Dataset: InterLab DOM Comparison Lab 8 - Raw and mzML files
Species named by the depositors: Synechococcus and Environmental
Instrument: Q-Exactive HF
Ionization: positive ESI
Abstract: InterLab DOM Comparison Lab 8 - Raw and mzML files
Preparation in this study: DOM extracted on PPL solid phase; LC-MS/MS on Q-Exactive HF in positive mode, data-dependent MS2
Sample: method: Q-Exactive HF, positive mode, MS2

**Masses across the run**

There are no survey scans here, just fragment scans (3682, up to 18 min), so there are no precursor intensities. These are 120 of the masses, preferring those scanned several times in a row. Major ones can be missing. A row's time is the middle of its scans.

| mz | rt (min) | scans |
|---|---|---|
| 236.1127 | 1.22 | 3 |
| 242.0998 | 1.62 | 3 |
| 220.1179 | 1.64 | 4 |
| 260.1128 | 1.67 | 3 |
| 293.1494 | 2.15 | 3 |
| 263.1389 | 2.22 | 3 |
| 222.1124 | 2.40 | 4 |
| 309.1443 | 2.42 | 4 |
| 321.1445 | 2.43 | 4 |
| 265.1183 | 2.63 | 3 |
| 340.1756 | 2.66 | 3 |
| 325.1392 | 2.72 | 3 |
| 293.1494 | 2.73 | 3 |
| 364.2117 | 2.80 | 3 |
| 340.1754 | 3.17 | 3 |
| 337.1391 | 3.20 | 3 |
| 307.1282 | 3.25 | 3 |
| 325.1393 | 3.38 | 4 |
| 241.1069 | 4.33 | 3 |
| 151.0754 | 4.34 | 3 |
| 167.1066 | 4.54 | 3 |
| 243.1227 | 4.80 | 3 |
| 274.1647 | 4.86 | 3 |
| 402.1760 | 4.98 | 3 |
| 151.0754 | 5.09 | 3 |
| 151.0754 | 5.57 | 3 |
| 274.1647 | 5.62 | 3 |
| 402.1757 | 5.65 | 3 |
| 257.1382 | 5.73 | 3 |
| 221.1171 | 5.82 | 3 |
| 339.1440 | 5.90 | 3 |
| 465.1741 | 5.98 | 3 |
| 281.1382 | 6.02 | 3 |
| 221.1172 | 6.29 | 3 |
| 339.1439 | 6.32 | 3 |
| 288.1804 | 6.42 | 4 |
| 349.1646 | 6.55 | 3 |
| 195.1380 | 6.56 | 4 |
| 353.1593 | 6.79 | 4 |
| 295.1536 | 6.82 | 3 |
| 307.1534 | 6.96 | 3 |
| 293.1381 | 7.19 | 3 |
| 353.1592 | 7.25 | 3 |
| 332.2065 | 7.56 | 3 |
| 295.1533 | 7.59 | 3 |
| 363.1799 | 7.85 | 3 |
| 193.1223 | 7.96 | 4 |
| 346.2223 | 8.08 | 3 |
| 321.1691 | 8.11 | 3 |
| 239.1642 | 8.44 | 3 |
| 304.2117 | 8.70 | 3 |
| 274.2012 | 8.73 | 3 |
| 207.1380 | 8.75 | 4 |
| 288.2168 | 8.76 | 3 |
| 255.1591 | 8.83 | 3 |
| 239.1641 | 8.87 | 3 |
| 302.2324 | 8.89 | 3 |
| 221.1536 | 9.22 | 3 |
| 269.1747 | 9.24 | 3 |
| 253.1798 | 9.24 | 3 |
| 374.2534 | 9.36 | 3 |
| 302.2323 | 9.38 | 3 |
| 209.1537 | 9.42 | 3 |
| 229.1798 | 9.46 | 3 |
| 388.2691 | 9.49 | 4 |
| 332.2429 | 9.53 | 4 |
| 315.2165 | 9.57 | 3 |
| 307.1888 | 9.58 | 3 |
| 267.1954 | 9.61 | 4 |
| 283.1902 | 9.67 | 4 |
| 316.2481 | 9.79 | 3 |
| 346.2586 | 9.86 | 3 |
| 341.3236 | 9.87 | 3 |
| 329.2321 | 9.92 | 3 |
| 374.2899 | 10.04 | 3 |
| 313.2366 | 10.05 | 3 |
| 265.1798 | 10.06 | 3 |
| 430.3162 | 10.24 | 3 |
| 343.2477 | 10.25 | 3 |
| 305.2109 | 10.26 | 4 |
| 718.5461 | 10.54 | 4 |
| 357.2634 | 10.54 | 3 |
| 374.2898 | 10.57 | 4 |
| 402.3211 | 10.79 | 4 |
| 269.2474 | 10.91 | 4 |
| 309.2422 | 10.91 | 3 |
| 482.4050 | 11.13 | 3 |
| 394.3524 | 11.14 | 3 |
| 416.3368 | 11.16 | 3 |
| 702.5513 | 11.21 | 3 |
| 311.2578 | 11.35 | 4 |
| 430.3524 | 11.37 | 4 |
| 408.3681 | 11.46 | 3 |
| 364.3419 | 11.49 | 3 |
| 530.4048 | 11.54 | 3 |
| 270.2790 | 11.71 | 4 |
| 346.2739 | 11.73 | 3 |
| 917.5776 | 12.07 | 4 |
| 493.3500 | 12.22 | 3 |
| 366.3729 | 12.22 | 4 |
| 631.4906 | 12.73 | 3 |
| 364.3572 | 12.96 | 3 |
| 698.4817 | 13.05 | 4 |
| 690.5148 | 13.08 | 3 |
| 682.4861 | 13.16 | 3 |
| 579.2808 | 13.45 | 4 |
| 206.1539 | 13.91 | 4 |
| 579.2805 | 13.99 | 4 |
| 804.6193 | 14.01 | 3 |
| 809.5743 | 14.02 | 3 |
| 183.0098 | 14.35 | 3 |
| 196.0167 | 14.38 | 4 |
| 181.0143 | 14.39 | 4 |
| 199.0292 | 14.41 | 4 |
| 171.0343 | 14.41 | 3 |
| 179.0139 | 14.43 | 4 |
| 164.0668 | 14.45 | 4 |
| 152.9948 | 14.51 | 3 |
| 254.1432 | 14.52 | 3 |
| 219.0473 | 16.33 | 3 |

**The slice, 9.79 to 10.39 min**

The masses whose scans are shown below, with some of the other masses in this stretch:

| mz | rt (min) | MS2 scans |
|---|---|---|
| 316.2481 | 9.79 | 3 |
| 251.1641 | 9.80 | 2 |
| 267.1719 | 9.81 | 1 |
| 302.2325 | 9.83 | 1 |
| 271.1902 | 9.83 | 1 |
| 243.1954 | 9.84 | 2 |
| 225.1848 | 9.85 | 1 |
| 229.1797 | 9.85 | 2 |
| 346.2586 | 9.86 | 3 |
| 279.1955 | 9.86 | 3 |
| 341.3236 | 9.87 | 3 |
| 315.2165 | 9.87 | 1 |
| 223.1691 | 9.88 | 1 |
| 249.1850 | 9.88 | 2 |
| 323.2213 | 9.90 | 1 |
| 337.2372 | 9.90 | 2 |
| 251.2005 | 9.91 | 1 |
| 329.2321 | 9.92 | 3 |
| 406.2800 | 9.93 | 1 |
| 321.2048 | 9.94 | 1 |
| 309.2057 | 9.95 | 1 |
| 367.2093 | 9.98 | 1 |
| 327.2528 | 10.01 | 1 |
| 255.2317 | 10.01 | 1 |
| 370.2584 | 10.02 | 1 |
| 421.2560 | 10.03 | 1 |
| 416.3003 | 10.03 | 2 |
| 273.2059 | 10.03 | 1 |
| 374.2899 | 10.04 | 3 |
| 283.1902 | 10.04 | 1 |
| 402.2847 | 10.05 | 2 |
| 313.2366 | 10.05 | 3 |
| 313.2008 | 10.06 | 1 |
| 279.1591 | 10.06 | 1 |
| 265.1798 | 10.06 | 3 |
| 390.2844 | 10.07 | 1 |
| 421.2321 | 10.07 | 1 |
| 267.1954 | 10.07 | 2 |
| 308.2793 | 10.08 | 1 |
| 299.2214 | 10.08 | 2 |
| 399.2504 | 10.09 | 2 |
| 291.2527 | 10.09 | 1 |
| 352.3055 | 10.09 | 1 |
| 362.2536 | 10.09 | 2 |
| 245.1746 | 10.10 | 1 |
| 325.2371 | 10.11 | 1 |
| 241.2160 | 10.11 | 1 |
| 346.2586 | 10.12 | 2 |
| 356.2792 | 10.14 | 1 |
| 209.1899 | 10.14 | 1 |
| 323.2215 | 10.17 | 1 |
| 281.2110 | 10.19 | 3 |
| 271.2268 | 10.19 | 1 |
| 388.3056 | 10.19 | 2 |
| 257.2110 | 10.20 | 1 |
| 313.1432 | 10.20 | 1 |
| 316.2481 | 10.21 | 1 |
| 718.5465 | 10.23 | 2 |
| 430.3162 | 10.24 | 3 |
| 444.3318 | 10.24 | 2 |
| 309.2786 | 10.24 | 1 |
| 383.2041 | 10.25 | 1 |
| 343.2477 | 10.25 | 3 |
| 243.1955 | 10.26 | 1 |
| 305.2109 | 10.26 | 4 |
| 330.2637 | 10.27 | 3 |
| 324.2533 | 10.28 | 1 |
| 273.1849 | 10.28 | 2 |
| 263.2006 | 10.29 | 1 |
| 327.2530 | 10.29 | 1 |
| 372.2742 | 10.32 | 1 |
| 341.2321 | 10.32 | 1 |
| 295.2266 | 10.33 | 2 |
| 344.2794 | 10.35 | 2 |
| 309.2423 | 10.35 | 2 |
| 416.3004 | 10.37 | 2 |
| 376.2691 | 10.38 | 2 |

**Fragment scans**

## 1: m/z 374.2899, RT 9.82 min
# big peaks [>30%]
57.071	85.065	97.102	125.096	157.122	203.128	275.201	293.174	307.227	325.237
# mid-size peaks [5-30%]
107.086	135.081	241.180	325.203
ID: [M+NH4]+ of C20H36O5; a weak lead is 10-decanoyloxy-10-oxodecanoic acid, CCCCCCCCCC(=O)OC(=O)CCCCCCCCC(=O)O or something close to it. Estimated probability 0.50.
Chance of each structure for C20H36O5 [M+NH4]+: 10-decanoyloxy-10-oxodecanoic acid, CCCCCCCCCC(=O)OC(=O)CCCCCCCCC(=O)O: 0.18; none of these: 0.82
Peak formulas, by exact mass: 57.071 C4H9+; 85.065 C5H9O+; 97.102 C7H13+; 107.086 C8H11+; 125.096 C8H13O+; 135.081 C9H11O+; 157.122 C9H17O2+; 203.128 C10H19O4+ (loss of C10H21NO); 241.180 C14H25O3+ (loss of C6H15NO2); 275.201 C18H27O2+; 307.227 C19H31O3+; 325.237 C19H33O4+

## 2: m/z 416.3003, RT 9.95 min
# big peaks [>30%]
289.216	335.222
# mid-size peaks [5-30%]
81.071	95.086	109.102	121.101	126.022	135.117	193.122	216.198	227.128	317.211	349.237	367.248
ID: Ion C22H42NO6+, likely [M+NH4]+ of C22H38O6; structure open. Estimated probability 0.95.
Peak formulas, by exact mass: 81.071 C6H9+; 95.086 C7H11+; 109.102 C8H13+; 121.101 C9H13+; 135.117 C10H15+; 193.122 C12H17O2+; 227.128 C12H19O4+ (loss of C10H23NO2); 289.216 C19H29O2+; 317.211 C20H29O3+; 335.222 C20H31O4+; 349.237 C21H33O4+; 367.248 C21H35O5+

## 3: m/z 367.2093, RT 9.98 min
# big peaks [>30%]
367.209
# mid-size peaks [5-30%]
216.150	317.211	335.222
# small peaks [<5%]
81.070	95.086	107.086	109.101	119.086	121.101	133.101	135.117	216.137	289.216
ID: Tentative composition C18H32NaO6+. This ion alone may not settle the call. Estimated probability 0.88.
Peak formulas, by exact mass: 81.070 C6H9+; 95.086 C7H11+; 107.086 C8H11+; 109.101 C8H13+; 119.086 C9H11+; 121.101 C9H13+; 133.101 C10H13+; 135.117 C10H15+; 367.209 precursor

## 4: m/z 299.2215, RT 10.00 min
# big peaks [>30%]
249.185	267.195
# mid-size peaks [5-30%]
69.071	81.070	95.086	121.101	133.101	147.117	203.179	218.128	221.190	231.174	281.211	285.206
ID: Tentatively the lipid FA 16:2;O2 methyl ester (C17H30O4, [M+H]+). Estimated probability 0.55.
Peak formulas, by exact mass: 69.071 C5H9+; 81.070 C6H9+; 95.086 C7H11+; 121.101 C9H13+ (loss of C8H18O4); 133.101 C10H13+; 147.117 C11H15+; 203.179 C15H23+; 221.190 C15H25O+ (loss of C2H6O3); 231.174 C16H23O+; 249.185 C16H25O2+; 267.195 C16H27O3+ (loss of CH4O); 281.211 C17H29O3+ (loss of H2O); 285.206 C16H29O4+ (loss of CH2)

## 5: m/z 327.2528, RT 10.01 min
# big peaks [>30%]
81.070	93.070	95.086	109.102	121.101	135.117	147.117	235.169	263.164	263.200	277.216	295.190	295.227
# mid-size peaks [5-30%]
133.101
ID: Ion C19H35O4+, likely [M+H]+ of C19H34O4; structure open. Estimated probability 0.90.
Peak formulas, by exact mass: 81.070 C6H9+; 93.070 C7H9+; 95.086 C7H11+; 109.102 C8H13+; 121.101 C9H13+; 133.101 C10H13+; 135.117 C10H15+ (loss of C9H20O4); 147.117 C11H15+; 263.200 C17H27O2+; 277.216 C18H29O2+; 295.227 C18H31O3+ (loss of CH4O)

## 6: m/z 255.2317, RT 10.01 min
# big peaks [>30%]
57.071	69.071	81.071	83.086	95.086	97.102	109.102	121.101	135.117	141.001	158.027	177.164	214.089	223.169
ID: Composition C16H31O2+; not identified further. Estimated probability 1.00.
Peak formulas, by exact mass: 57.071 C4H9+ (loss of C12H22O2); 69.071 C5H9+ (loss of C11H22O2); 81.071 C6H9+ (loss of C10H22O2); 83.086 C6H11+ (loss of C10H20O2); 95.086 C7H11+ (loss of C9H20O2); 97.102 C7H13+ (loss of C9H18O2); 109.102 C8H13+ (loss of C8H18O2); 121.101 C9H13+; 135.117 C10H15+; 177.164 C13H21+

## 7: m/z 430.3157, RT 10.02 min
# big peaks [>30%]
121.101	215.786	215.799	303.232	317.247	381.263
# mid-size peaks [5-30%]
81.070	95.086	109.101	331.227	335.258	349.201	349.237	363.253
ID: Ion C23H44NO6+, likely [M+NH4]+ of C23H40O6; structure open. A better scan would help confirm this. Estimated probability 0.90.
Peak formulas, by exact mass: 81.070 C6H9+; 95.086 C7H11+; 109.101 C8H13+; 121.101 C9H13+; 303.232 C20H31O2+; 317.247 C21H33O2+; 331.227 C21H31O3+; 335.258 C21H35O3+; 349.237 C21H33O4+; 363.253 C22H35O4+; 381.263 C22H37O5+

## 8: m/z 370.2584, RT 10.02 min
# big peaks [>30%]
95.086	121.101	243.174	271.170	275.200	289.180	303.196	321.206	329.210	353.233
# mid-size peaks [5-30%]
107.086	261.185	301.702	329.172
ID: Composition C20H36NO5+; not identified further. Estimated probability 1.00.
Peak formulas, by exact mass: 95.086 C7H11+; 107.086 C8H11+; 121.101 C9H13+; 243.174 C17H23O+; 261.185 C17H25O2+; 271.170 C18H23O2+; 275.200 C18H27O2+; 289.180 C18H25O3+; 303.196 C19H27O3+; 321.206 C19H29O4+; 353.233 C20H33O5+ (loss of NH3)

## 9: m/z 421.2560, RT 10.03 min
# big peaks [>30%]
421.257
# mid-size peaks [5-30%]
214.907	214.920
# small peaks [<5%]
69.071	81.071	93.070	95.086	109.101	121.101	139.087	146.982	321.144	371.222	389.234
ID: Comes out with scan 2, and together they fit one molecule, C22H38O6, as [M+NH4]+ there and [M+Na]+ here. The ion is then C22H38NaO6+.

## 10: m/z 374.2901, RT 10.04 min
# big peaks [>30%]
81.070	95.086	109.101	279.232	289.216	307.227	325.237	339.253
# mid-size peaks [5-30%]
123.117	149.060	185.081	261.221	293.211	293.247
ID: Ion C20H40NO5+, likely [M+NH4]+ of C20H36O5; structure open. Estimated probability 0.98.
Peak formulas, by exact mass: 81.070 C6H9+; 95.086 C7H11+; 109.101 C8H13+; 123.117 C9H15+; 149.060 C9H9O2+; 185.081 C9H13O4+; 261.221 C18H29O+; 279.232 C18H31O2+; 289.216 C19H29O2+; 293.211 C18H29O3+; 307.227 C19H31O3+; 325.237 C19H33O4+; 339.253 C20H35O4+ (loss of H2O + NH3)

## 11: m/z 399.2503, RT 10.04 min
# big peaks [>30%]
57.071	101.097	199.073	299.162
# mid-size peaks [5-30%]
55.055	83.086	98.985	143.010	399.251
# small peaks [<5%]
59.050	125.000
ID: Tri(butoxyethyl)phosphate, CCCCOCCOP(=O)(OCCOCCCC)OCCOCCCC; C18H39O7P, [M+H]+. No standard was run. Estimated probability 0.97. Class: Organic phosphoric acids and derivatives.
Chance of each structure for C18H39O7P [M+H]+: Tri(butoxyethyl)phosphate, CCCCOCCOP(=O)(OCCOCCCC)OCCOCCCC: 0.97; none of these: 0.03
Peak formulas, by exact mass: 55.055 C4H7+; 57.071 C4H9+; 59.050 C3H7O+; 83.086 C6H11+; 98.985 H4O4P+; 101.097 C6H13O+; 125.000 C2H6O4P+; 143.010 C2H8O5P+; 199.073 C6H16O5P+; 299.162 C12H28O6P+ (loss of C6H12O); 399.251 precursor

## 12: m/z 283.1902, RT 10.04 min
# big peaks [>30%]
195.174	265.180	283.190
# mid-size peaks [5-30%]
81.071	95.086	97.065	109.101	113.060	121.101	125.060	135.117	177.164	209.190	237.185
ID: Composition C16H27O4+; not identified further. Estimated probability 1.00.
Peak formulas, by exact mass: 81.071 C6H9+; 95.086 C7H11+ (loss of C9H16O4); 97.065 C6H9O+ (loss of C10H18O3); 109.101 C8H13+ (loss of C8H14O4); 113.060 C6H9O2+ (loss of C10H18O2); 121.101 C9H13+ (loss of C7H14O4); 125.060 C7H9O2+ (loss of C9H18O2); 135.117 C10H15+ (loss of C6H12O4); 177.164 C13H21+ (loss of C3H6O4); 195.174 C13H23O+ (loss of C3H4O3); 209.190 C14H25O+ (loss of C2H2O3); 237.185 C15H25O2+ (loss of CH2O2); 265.180 C16H25O3+ (loss of H2O); 283.190 precursor

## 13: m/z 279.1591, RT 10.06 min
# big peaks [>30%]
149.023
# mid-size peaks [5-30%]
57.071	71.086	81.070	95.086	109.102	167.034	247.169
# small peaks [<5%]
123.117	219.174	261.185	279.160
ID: Ion C16H23O4+, likely [M+H]+ of C16H22O4; structure open. Estimated probability 1.00.
Chance of each structure for C16H22O4 [M+H]+: MEHP, CCCCC(CC)COC(=O)c1ccccc1C(=O)O: 0.18; Octyl hydrogen phthalate, CCCCCCCCOC(=O)c1ccccc1C(=O)O: 0.10; Dibutyl phthalate, CCCCOC(=O)c1ccccc1C(=O)OCCCC: 0.10; 2-octan-2-yloxycarbonylbenzoic acid, CCCCCCC(C)OC(=O)c1ccccc1C(=O)O: 0.04; none of these: 0.58
Peak formulas, by exact mass: 57.071 C4H9+; 71.086 C5H11+; 81.070 C6H9+ (loss of C10H14O4); 95.086 C7H11+ (loss of C9H12O4); 109.102 C8H13+ (loss of C8H10O4); 123.117 C9H15+ (loss of C7H8O4); 149.023 C8H5O3+ (loss of C8H18O); 167.034 C8H7O4+ (loss of C8H16); 279.160 precursor

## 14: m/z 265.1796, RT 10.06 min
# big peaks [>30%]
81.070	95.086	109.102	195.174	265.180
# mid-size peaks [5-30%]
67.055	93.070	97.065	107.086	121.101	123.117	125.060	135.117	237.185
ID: Composition C16H25O3+; not identified further. Estimated probability 0.99.
Peak formulas, by exact mass: 67.055 C5H7+ (loss of C11H18O3); 81.070 C6H9+ (loss of C10H16O3); 93.070 C7H9+ (loss of C9H16O3); 95.086 C7H11+ (loss of C9H14O3); 97.065 C6H9O+ (loss of C10H16O2); 107.086 C8H11+ (loss of C8H14O3); 109.102 C8H13+ (loss of C8H12O3); 121.101 C9H13+ (loss of C7H12O3); 123.117 C9H15+ (loss of C7H10O3); 125.060 C7H9O2+ (loss of C9H16O); 135.117 C10H15+ (loss of C6H10O3); 195.174 C13H23O+ (loss of C3H2O2); 237.185 C15H25O2+ (loss of CO); 265.180 precursor

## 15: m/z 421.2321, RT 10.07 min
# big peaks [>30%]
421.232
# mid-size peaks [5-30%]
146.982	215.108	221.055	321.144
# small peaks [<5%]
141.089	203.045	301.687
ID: Comes out with scan 11, and together they fit one molecule, C18H39O7P, as [M+H]+ there and [M+Na]+ here. That would make the ion C18H39NaO7P+.
Chance of each structure for C18H39O7P [M+Na]+: Tri(butoxyethyl)phosphate, CCCCOCCOP(=O)(OCCOCCCC)OCCOCCCC: 0.17; none of these: 0.83
Peak formulas, by exact mass: 141.089 C6H14NaO2+; 146.982 C2H5NaO4P+; 203.045 C6H13NaO4P+; 221.055 C6H15NaO5P+; 321.144 C12H27NaO6P+ (loss of C6H12O); 421.232 precursor

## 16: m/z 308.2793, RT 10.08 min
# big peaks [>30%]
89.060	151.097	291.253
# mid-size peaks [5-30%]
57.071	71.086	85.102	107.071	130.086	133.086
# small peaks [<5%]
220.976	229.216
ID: Ion C16H38NO4+, likely [M+NH4]+ of C16H34O4; structure open. Estimated probability 0.96. Class: Organooxygen compounds.
Chance of each structure for C16H34O4 [M+NH4]+: 2-[2-(2-decoxyethoxy)ethoxy]ethanol, CCCCCCCCCCOCCOCCOCCO: 0.49; 2-[2-[2-(8-methylnonoxy)ethoxy]ethoxy]ethanol, CC(C)CCCCCCCOCCOCCOCCO: 0.14; 2-[2-[2-(3-methylnonoxy)ethoxy]ethoxy]ethanol, CCCCCCC(C)CCOCCOCCOCCO: 0.06; 2-[2-[2-(7-methylnonoxy)ethoxy]ethoxy]ethanol, CCC(C)CCCCCCOCCOCCOCCO: 0.04; none of these: 0.27
Peak formulas, by exact mass: 57.071 C4H9+; 71.086 C5H11+; 85.102 C6H13+; 107.071 C4H11O3+; 151.097 C6H15O4+ (loss of C10H23N); 229.216 C14H29O2+; 291.253 C16H35O4+ (loss of NH3)

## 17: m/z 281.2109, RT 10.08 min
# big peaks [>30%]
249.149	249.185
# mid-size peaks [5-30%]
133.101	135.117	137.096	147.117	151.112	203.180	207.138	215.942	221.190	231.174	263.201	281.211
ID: Composition C17H29O3+; not identified further. Estimated probability 1.00.
Peak formulas, by exact mass: 133.101 C10H13+ (loss of C7H16O3); 135.117 C10H15+ (loss of C7H14O3); 137.096 C9H13O+ (loss of C8H16O2); 147.117 C11H15+ (loss of C6H14O3); 151.112 C10H15O+ (loss of C7H14O2); 203.180 C15H23+ (loss of C2H6O3); 207.138 C13H19O2+ (loss of C4H10O); 221.190 C15H25O+ (loss of C2H4O2); 231.174 C16H23O+; 249.185 C16H25O2+ (loss of CH4O); 263.201 C17H27O2+ (loss of H2O); 281.211 precursor

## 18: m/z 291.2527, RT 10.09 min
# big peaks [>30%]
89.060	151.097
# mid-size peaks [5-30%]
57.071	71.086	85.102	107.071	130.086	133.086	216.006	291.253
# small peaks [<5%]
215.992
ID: Elutes with scan 16, and the two masses fit one molecule, C16H34O4, as [M+NH4]+ there and [M+H]+ here. Likely 2-[2-(2-decoxyethoxy)ethoxy]ethanol, CCCCCCCCCCOCCOCCOCCO or a close isomer (C16H34O4, [M+H]+). Estimated probability 0.71. Class: Organooxygen compounds.
Peak formulas, by exact mass: 57.071 C4H9+; 71.086 C5H11+; 85.102 C6H13+; 107.071 C4H11O3+ (loss of C12H24O); 151.097 C6H15O4+ (loss of C10H20); 291.253 precursor

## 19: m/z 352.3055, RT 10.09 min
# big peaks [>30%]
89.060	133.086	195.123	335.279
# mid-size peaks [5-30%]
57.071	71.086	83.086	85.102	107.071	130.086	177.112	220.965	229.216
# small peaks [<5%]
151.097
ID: Ion C18H42NO5+, likely [M+NH4]+ of C18H38O5; structure open. Estimated probability 0.95.
Chance of each structure for C18H38O5 [M+NH4]+: 2-[2-[2-(2-decoxyethoxy)ethoxy]ethoxy]ethanol, CCCCCCCCCCOCCOCCOCCOCCO: 0.37; 2-[2-[2-[2-(8-methylnonoxy)ethoxy]ethoxy]ethoxy]ethanol, CC(C)CCCCCCCOCCOCCOCCOCCO: 0.05; none of these: 0.58
Peak formulas, by exact mass: 57.071 C4H9+; 71.086 C5H11+; 83.086 C6H11+; 85.102 C6H13+; 107.071 C4H11O3+; 151.097 C6H15O4+; 195.123 C8H19O5+ (loss of C10H23N); 335.279 C18H39O5+ (loss of NH3)

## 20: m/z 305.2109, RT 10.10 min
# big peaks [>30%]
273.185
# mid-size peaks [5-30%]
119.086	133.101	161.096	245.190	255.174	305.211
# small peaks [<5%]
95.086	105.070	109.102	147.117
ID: Composition C19H29O3+; not identified further. Estimated probability 1.00.
Chance of each structure for C19H28O3 [M+H]+: CCC=CC=C1C(=O)C=CC1CCCCCCCC(=O)OC: 0.15; CCC1C=CC(=O)C1=CC=CCCCCCCCC(=O)OC: 0.03; none of these: 0.82
Peak formulas, by exact mass: 95.086 C7H11+; 105.070 C8H9+; 109.102 C8H13+ (loss of C11H16O3); 119.086 C9H11+ (loss of C10H18O3); 133.101 C10H13+ (loss of C9H16O3); 147.117 C11H15+ (loss of C8H14O3); 161.096 C11H13O+ (loss of C8H16O2); 245.190 C17H25O+ (loss of C2H4O2); 255.174 C18H23O+; 273.185 C18H25O2+ (loss of CH4O); 305.211 precursor

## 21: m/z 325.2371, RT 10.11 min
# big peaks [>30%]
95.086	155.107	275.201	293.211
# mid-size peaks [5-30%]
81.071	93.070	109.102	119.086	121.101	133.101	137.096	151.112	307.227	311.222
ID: Composition C19H33O4+; not identified further. Estimated probability 1.00.
Peak formulas, by exact mass: 81.071 C6H9+; 93.070 C7H9+; 95.086 C7H11+; 109.102 C8H13+; 119.086 C9H11+; 121.101 C9H13+; 133.101 C10H13+ (loss of C9H20O4); 137.096 C9H13O+ (loss of C10H20O3); 151.112 C10H15O+ (loss of C9H18O3); 155.107 C9H15O2+ (loss of C10H18O2); 275.201 C18H27O2+; 293.211 C18H29O3+ (loss of CH4O); 307.227 C19H31O3+ (loss of H2O); 311.222 C18H31O4+ (loss of CH2)

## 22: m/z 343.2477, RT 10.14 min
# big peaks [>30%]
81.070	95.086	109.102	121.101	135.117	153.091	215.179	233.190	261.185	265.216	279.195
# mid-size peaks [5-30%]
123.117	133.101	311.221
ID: Ion C19H35O5+, likely [M+H]+ of C19H34O5; structure open. Estimated probability 0.95.
Peak formulas, by exact mass: 81.070 C6H9+; 95.086 C7H11+; 109.102 C8H13+; 121.101 C9H13+; 123.117 C9H15+; 133.101 C10H13+; 135.117 C10H15+; 153.091 C9H13O2+ (loss of C10H22O3); 215.179 C16H23+; 233.190 C16H25O+; 261.185 C17H25O2+; 265.216 C17H29O2+ (loss of C2H6O3); 279.195 C17H27O3+; 311.221 C18H31O4+ (loss of CH4O)

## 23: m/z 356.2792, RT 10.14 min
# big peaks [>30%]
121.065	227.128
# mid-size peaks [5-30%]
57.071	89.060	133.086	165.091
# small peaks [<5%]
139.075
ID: Composition C20H38NO4+; not identified further. Estimated probability 1.00.
Peak formulas, by exact mass: 57.071 C4H9+; 121.065 C8H9O+; 139.075 C8H11O2+; 165.091 C10H13O2+; 227.128 C12H19O4+ (loss of C8H19N)

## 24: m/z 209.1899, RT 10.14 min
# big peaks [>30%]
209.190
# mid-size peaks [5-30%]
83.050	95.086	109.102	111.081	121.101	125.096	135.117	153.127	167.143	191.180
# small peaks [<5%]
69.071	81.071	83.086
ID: Composition C14H25O+; not identified further. Estimated probability 1.00.
Peak formulas, by exact mass: 69.071 C5H9+ (loss of C9H16O); 81.071 C6H9+ (loss of C8H16O); 83.050 C5H7O+ (loss of C9H18); 83.086 C6H11+ (loss of C8H14O); 95.086 C7H11+ (loss of C7H14O); 109.102 C8H13+ (loss of C6H12O); 111.081 C7H11O+ (loss of C7H14); 121.101 C9H13+ (loss of C5H12O); 125.096 C8H13O+ (loss of C6H12); 135.117 C10H15+ (loss of C4H10O); 153.127 C10H17O+ (loss of C4H8); 167.143 C11H19O+ (loss of C3H6); 191.180 C14H23+ (loss of H2O); 209.190 precursor

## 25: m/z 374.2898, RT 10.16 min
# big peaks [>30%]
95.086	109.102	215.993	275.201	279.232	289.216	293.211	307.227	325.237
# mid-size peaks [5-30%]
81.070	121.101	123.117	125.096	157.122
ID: Ion C20H40NO5+, likely [M+NH4]+ of C20H36O5; structure open. Estimated probability 0.94.
Peak formulas, by exact mass: 81.070 C6H9+; 95.086 C7H11+; 109.102 C8H13+; 121.101 C9H13+; 123.117 C9H15+; 125.096 C8H13O+; 157.122 C9H17O2+; 275.201 C18H27O2+; 279.232 C18H31O2+; 289.216 C19H29O2+; 293.211 C18H29O3+; 307.227 C19H31O3+; 325.237 C19H33O4+

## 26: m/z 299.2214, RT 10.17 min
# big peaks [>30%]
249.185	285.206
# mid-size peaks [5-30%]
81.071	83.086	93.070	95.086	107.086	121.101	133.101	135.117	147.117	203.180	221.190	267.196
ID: Composition C17H31O4+; not identified further. Estimated probability 1.00.
Peak formulas, by exact mass: 81.071 C6H9+; 83.086 C6H11+; 93.070 C7H9+; 95.086 C7H11+; 107.086 C8H11+ (loss of C9H20O4); 121.101 C9H13+ (loss of C8H18O4); 133.101 C10H13+; 135.117 C10H15+ (loss of C7H16O4); 147.117 C11H15+; 203.180 C15H23+; 221.190 C15H25O+ (loss of C2H6O3); 249.185 C16H25O2+; 267.196 C16H27O3+ (loss of CH4O); 285.206 C16H29O4+ (loss of CH2)

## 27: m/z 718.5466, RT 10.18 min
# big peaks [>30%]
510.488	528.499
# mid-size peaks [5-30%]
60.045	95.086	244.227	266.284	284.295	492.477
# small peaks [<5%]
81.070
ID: Ion C39H76NO10+, likely [M+H]+ of C39H75NO10; structure open. Estimated probability 0.93. Class: Sphingolipids.
Chance of each structure for C39H75NO10 [M+H]+: CCCCCCCCCCCCCCCC(O)C(COC1OC(C(=O)OC)C(O)C(O)C1O)NC(=O)C(O)CCCCCCCCCCCC: 0.16; none of these: 0.84
Peak formulas, by exact mass: 60.045 C2H6NO+; 81.070 C6H9+; 95.086 C7H11+; 244.227 C14H30NO2+; 266.284 C18H36N+; 284.295 C18H38NO+; 492.477 C32H62NO2+; 510.488 C32H64NO3+; 528.499 C32H66NO4+ (loss of C7H10O6)

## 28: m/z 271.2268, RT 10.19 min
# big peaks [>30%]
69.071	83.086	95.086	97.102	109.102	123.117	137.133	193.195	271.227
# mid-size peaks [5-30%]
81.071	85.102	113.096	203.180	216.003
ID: Composition C16H31O3+; not identified further. Estimated probability 1.00.
Peak formulas, by exact mass: 69.071 C5H9+; 81.071 C6H9+ (loss of C10H22O3); 83.086 C6H11+ (loss of C10H20O3); 85.102 C6H13+ (loss of C10H18O3); 95.086 C7H11+ (loss of C9H20O3); 97.102 C7H13+ (loss of C9H18O3); 109.102 C8H13+ (loss of C8H18O3); 113.096 C7H13O+ (loss of C9H18O2); 123.117 C9H15+ (loss of C7H16O3); 137.133 C10H17+ (loss of C6H14O3); 193.195 C14H25+ (loss of C2H6O3); 203.180 C15H23+; 271.227 precursor

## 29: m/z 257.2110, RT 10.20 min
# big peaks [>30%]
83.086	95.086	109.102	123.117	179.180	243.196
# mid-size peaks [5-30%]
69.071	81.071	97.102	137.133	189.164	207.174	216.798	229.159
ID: Ion C15H29O3+, likely [M+H]+ of C15H28O3; structure open. Estimated probability 0.97.
Chance of each structure for C15H28O3 [M+H]+: methyl 12-oxotetradecanoate, CCC(=O)CCCCCCCCCCC(=O)OC: 0.15; none of these: 0.85
Peak formulas, by exact mass: 69.071 C5H9+ (loss of C10H20O3); 81.071 C6H9+ (loss of C9H20O3); 83.086 C6H11+ (loss of C9H18O3); 95.086 C7H11+ (loss of C8H18O3); 97.102 C7H13+ (loss of C8H16O3); 109.102 C8H13+ (loss of C7H16O3); 123.117 C9H15+ (loss of C6H14O3); 137.133 C10H17+ (loss of C5H12O3); 179.180 C13H23+ (loss of C2H6O3); 189.164 C14H21+; 207.174 C14H23O+; 243.196 C14H27O3+ (loss of CH2)

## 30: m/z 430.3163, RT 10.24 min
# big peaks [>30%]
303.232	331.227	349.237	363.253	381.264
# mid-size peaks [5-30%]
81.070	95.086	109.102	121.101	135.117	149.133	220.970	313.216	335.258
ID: Composition C23H44NO6+; not identified further. Estimated probability 1.00.
Peak formulas, by exact mass: 81.070 C6H9+; 95.086 C7H11+; 109.102 C8H13+; 121.101 C9H13+; 135.117 C10H15+; 149.133 C11H17+; 303.232 C20H31O2+; 313.216 C21H29O2+; 331.227 C21H31O3+; 335.258 C21H35O3+; 349.237 C21H33O4+; 363.253 C22H35O4+; 381.264 C22H37O5+

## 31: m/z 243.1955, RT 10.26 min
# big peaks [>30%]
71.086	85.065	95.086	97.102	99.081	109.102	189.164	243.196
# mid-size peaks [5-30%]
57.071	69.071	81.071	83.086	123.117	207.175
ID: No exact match. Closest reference: 9,10-Dihydroxystearic acid, CCCCCCCCC(O)C(O)CCCCCCCC(=O)O ([M+H-H2O]+ 299.2581), shifted by -56.0626 (-C4H8). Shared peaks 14, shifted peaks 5. That gives C14H27O3+. The link is tentative.
Peak formulas, by exact mass: 57.071 C4H9+ (loss of C10H18O3); 69.071 C5H9+ (loss of C9H18O3); 71.086 C5H11+ (loss of C9H16O3); 81.071 C6H9+ (loss of C8H18O3); 83.086 C6H11+ (loss of C8H16O3); 85.065 C5H9O+ (loss of C9H18O2); 95.086 C7H11+ (loss of C7H16O3); 97.102 C7H13+ (loss of C7H14O3); 99.081 C6H11O+ (loss of C8H16O2); 109.102 C8H13+ (loss of C6H14O3); 123.117 C9H15+ (loss of C5H12O3); 189.164 C14H21+ (loss of 3 H2O); 207.175 C14H23O+ (loss of 2 H2O); 243.196 precursor

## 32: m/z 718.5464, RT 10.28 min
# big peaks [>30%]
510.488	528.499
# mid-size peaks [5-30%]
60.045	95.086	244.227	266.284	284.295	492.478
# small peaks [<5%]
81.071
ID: Ion C39H76NO10+, likely [M+H]+ of C39H75NO10; structure open. Estimated probability 0.93.
Chance of each structure for C39H75NO10 [M+H]+: CCCCCCCCCCCCCCCC(O)C(COC1OC(C(=O)OC)C(O)C(O)C1O)NC(=O)C(O)CCCCCCCCCCCC: 0.16; none of these: 0.84
Peak formulas, by exact mass: 60.045 C2H6NO+; 81.071 C6H9+; 95.086 C7H11+; 244.227 C14H30NO2+; 266.284 C18H36N+; 284.295 C18H38NO+; 492.478 C32H62NO2+; 510.488 C32H64NO3+; 528.499 C32H66NO4+ (loss of C7H10O6)

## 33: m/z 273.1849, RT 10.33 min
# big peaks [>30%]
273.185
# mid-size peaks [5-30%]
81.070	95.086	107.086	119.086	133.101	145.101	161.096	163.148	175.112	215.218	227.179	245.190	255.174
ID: Composition C18H25O2+; not identified further. Estimated probability 0.99.
Peak formulas, by exact mass: 81.070 C6H9+ (loss of C12H16O2); 95.086 C7H11+ (loss of C11H14O2); 107.086 C8H11+ (loss of C10H14O2); 119.086 C9H11+ (loss of C9H14O2); 133.101 C10H13+ (loss of C8H12O2); 145.101 C11H13+ (loss of C7H12O2); 161.096 C11H13O+ (loss of C7H12O); 163.148 C12H19+ (loss of C6H6O2); 175.112 C12H15O+ (loss of C6H10O); 227.179 C17H23+ (loss of CH2O2); 245.190 C17H25O+ (loss of CO); 255.174 C18H23O+ (loss of H2O); 273.185 precursor

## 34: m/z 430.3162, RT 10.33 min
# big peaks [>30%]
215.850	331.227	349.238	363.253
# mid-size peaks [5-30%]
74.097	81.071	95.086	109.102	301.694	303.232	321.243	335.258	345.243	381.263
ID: Ion C23H44NO6+, likely [M+NH4]+ of C23H40O6; structure open. Estimated probability 0.94.
Peak formulas, by exact mass: 81.071 C6H9+; 95.086 C7H11+; 109.102 C8H13+; 303.232 C20H31O2+; 321.243 C20H33O3+; 331.227 C21H31O3+; 345.243 C22H33O3+; 349.238 C21H33O4+; 363.253 C22H35O4+

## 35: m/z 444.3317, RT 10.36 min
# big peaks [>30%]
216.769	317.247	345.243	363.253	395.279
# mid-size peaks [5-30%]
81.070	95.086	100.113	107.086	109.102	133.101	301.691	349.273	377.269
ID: Ion C24H46NO6+, likely [M+NH4]+ of C24H42O6; structure open. Estimated probability 0.94.
Peak formulas, by exact mass: 81.070 C6H9+; 95.086 C7H11+; 107.086 C8H11+; 109.102 C8H13+; 133.101 C10H13+; 345.243 C22H33O3+; 349.273 C22H37O3+; 363.253 C22H35O4+; 377.269 C23H37O4+

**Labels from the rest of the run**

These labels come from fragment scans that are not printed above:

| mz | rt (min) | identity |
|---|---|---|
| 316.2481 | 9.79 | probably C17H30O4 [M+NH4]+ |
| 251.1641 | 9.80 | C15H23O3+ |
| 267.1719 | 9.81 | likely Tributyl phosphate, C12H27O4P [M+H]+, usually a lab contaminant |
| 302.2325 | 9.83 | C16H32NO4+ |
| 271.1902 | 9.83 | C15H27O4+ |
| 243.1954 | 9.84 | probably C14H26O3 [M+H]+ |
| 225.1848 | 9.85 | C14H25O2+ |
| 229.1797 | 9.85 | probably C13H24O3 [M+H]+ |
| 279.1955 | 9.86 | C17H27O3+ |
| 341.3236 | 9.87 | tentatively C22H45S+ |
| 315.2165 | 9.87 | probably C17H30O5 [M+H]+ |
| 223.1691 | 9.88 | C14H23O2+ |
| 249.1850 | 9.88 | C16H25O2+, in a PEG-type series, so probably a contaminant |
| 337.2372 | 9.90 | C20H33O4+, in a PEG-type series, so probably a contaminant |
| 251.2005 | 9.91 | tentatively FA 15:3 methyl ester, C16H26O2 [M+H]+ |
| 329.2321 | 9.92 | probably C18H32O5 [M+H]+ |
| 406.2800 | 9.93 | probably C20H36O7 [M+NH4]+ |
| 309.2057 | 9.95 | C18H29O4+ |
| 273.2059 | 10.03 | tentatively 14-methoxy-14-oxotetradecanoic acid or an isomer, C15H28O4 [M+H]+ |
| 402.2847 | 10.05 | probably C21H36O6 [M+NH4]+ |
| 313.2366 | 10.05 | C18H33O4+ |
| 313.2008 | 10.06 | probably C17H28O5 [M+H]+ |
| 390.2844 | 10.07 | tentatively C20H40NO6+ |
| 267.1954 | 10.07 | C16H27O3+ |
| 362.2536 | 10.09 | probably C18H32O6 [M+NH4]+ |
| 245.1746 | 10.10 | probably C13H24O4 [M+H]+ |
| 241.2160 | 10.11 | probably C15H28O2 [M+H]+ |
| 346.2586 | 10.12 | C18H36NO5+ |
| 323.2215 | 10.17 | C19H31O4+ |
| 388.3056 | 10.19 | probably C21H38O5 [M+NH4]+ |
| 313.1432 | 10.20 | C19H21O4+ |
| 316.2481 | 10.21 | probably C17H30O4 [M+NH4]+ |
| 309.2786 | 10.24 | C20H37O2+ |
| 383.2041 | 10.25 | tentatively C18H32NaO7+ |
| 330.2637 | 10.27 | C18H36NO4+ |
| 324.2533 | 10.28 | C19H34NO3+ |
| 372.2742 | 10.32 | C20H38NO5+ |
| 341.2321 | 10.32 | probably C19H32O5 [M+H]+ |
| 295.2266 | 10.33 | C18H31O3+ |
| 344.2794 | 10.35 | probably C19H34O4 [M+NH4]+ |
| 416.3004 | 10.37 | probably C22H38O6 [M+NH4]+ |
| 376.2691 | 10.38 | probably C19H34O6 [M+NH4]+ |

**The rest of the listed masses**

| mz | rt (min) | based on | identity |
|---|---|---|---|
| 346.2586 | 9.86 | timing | probably [M+NH4]+ of the molecule that gives 329.2321 (C18H32O5) |
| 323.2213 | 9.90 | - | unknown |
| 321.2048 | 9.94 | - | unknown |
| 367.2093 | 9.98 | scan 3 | tentatively C18H32NaO6+ |
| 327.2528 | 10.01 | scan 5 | probably C19H34O4 [M+H]+ |
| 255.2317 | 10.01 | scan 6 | C16H31O2+ |
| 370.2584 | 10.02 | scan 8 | C20H36NO5+ |
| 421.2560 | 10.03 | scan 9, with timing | probably [M+Na]+ of the molecule that gives 416.3003 (C22H38O6) |
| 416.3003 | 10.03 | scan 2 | probably C22H38O6 [M+NH4]+ |
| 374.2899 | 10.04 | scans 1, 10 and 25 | tentatively 10-decanoyloxy-10-oxodecanoic acid or an isomer, C20H36O5 [M+NH4]+ |
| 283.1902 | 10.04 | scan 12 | C16H27O4+ |
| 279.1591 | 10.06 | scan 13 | probably C16H22O4 [M+H]+ |
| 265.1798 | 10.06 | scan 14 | C16H25O3+ |
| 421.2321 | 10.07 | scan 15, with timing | probably [M+Na]+ of the molecule that gives 399.2504 (Tri(butoxyethyl)phosphate), usually a lab contaminant |
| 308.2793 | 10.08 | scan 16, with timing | probably [M+NH4]+ of the molecule that gives 291.2527 (likely 2-[2-(2-decoxyethoxy)ethoxy]ethanol or an isomer), usually a lab contaminant |
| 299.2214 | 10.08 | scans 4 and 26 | tentatively FA 16:2;O2 methyl ester, C17H30O4 [M+H]+ |
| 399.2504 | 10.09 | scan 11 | Tri(butoxyethyl)phosphate, C18H39O7P [M+H]+, usually a lab contaminant |
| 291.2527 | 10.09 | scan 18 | likely 2-[2-(2-decoxyethoxy)ethoxy]ethanol or an isomer, C16H34O4 [M+H]+, usually a lab contaminant |
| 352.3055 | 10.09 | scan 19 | probably C18H38O5 [M+NH4]+ |
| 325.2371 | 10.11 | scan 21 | C19H33O4+ |
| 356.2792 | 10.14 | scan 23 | C20H38NO4+ |
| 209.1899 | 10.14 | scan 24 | C14H25O+ |
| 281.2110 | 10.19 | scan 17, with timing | probably [M+H-H2O]+ of the molecule that gives 316.2481 (C17H30O4) |
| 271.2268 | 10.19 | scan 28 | C16H31O3+ |
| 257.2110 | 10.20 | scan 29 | probably C15H28O3 [M+H]+ |
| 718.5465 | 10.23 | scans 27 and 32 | probably C39H75NO10 [M+H]+ |
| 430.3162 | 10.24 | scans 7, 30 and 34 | probably C23H40O6 [M+NH4]+ |
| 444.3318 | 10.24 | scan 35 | probably C24H42O6 [M+NH4]+ |
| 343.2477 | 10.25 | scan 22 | probably C19H34O5 [M+H]+ |
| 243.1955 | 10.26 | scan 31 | C14H27O3+ |
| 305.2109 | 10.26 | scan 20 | C19H29O3+ |
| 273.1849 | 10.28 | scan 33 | C18H25O2+ |
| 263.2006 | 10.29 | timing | probably [M+H-2H2O]+ of the molecule that gives 316.2481 (C17H30O4) |
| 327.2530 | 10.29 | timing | probably [M+H]+ of the molecule that gives 344.2794 (C19H34O4) |
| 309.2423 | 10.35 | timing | probably [M+H-H2O]+ of the molecule that gives 344.2794 (C19H34O4) |

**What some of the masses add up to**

- At 9.92 min, 2 masses probably come from one molecule, C18H32O5: 329.2321 [M+H]+ and 346.2586 [M+NH4]+.
- At 10.03 min, 2 masses probably come from one molecule, C22H38O6: 416.3003 [M+NH4]+ and 421.2560 [M+Na]+.
- At 10.09 min, 2 masses probably come from one molecule, Tri(butoxyethyl)phosphate (C18H39O7P), usually a lab contaminant: 399.2504 [M+H]+ and 421.2321 [M+Na]+.
- At 10.09 min, 2 masses probably come from one molecule, likely 2-[2-(2-decoxyethoxy)ethoxy]ethanol or an isomer (C16H34O4), usually a lab contaminant: 291.2527 [M+H]+ and 308.2793 [M+NH4]+.
- At 10.21 min, 3 masses probably come from one molecule, C17H30O4: 316.2481 [M+NH4]+, 281.2110 [M+H-H2O]+ and 263.2006 [M+H-2H2O]+.
- At 10.35 min, 3 masses probably come from one molecule, C19H34O4: 344.2794 [M+NH4]+, 327.2530 [M+H]+ and 309.2423 [M+H-H2O]+.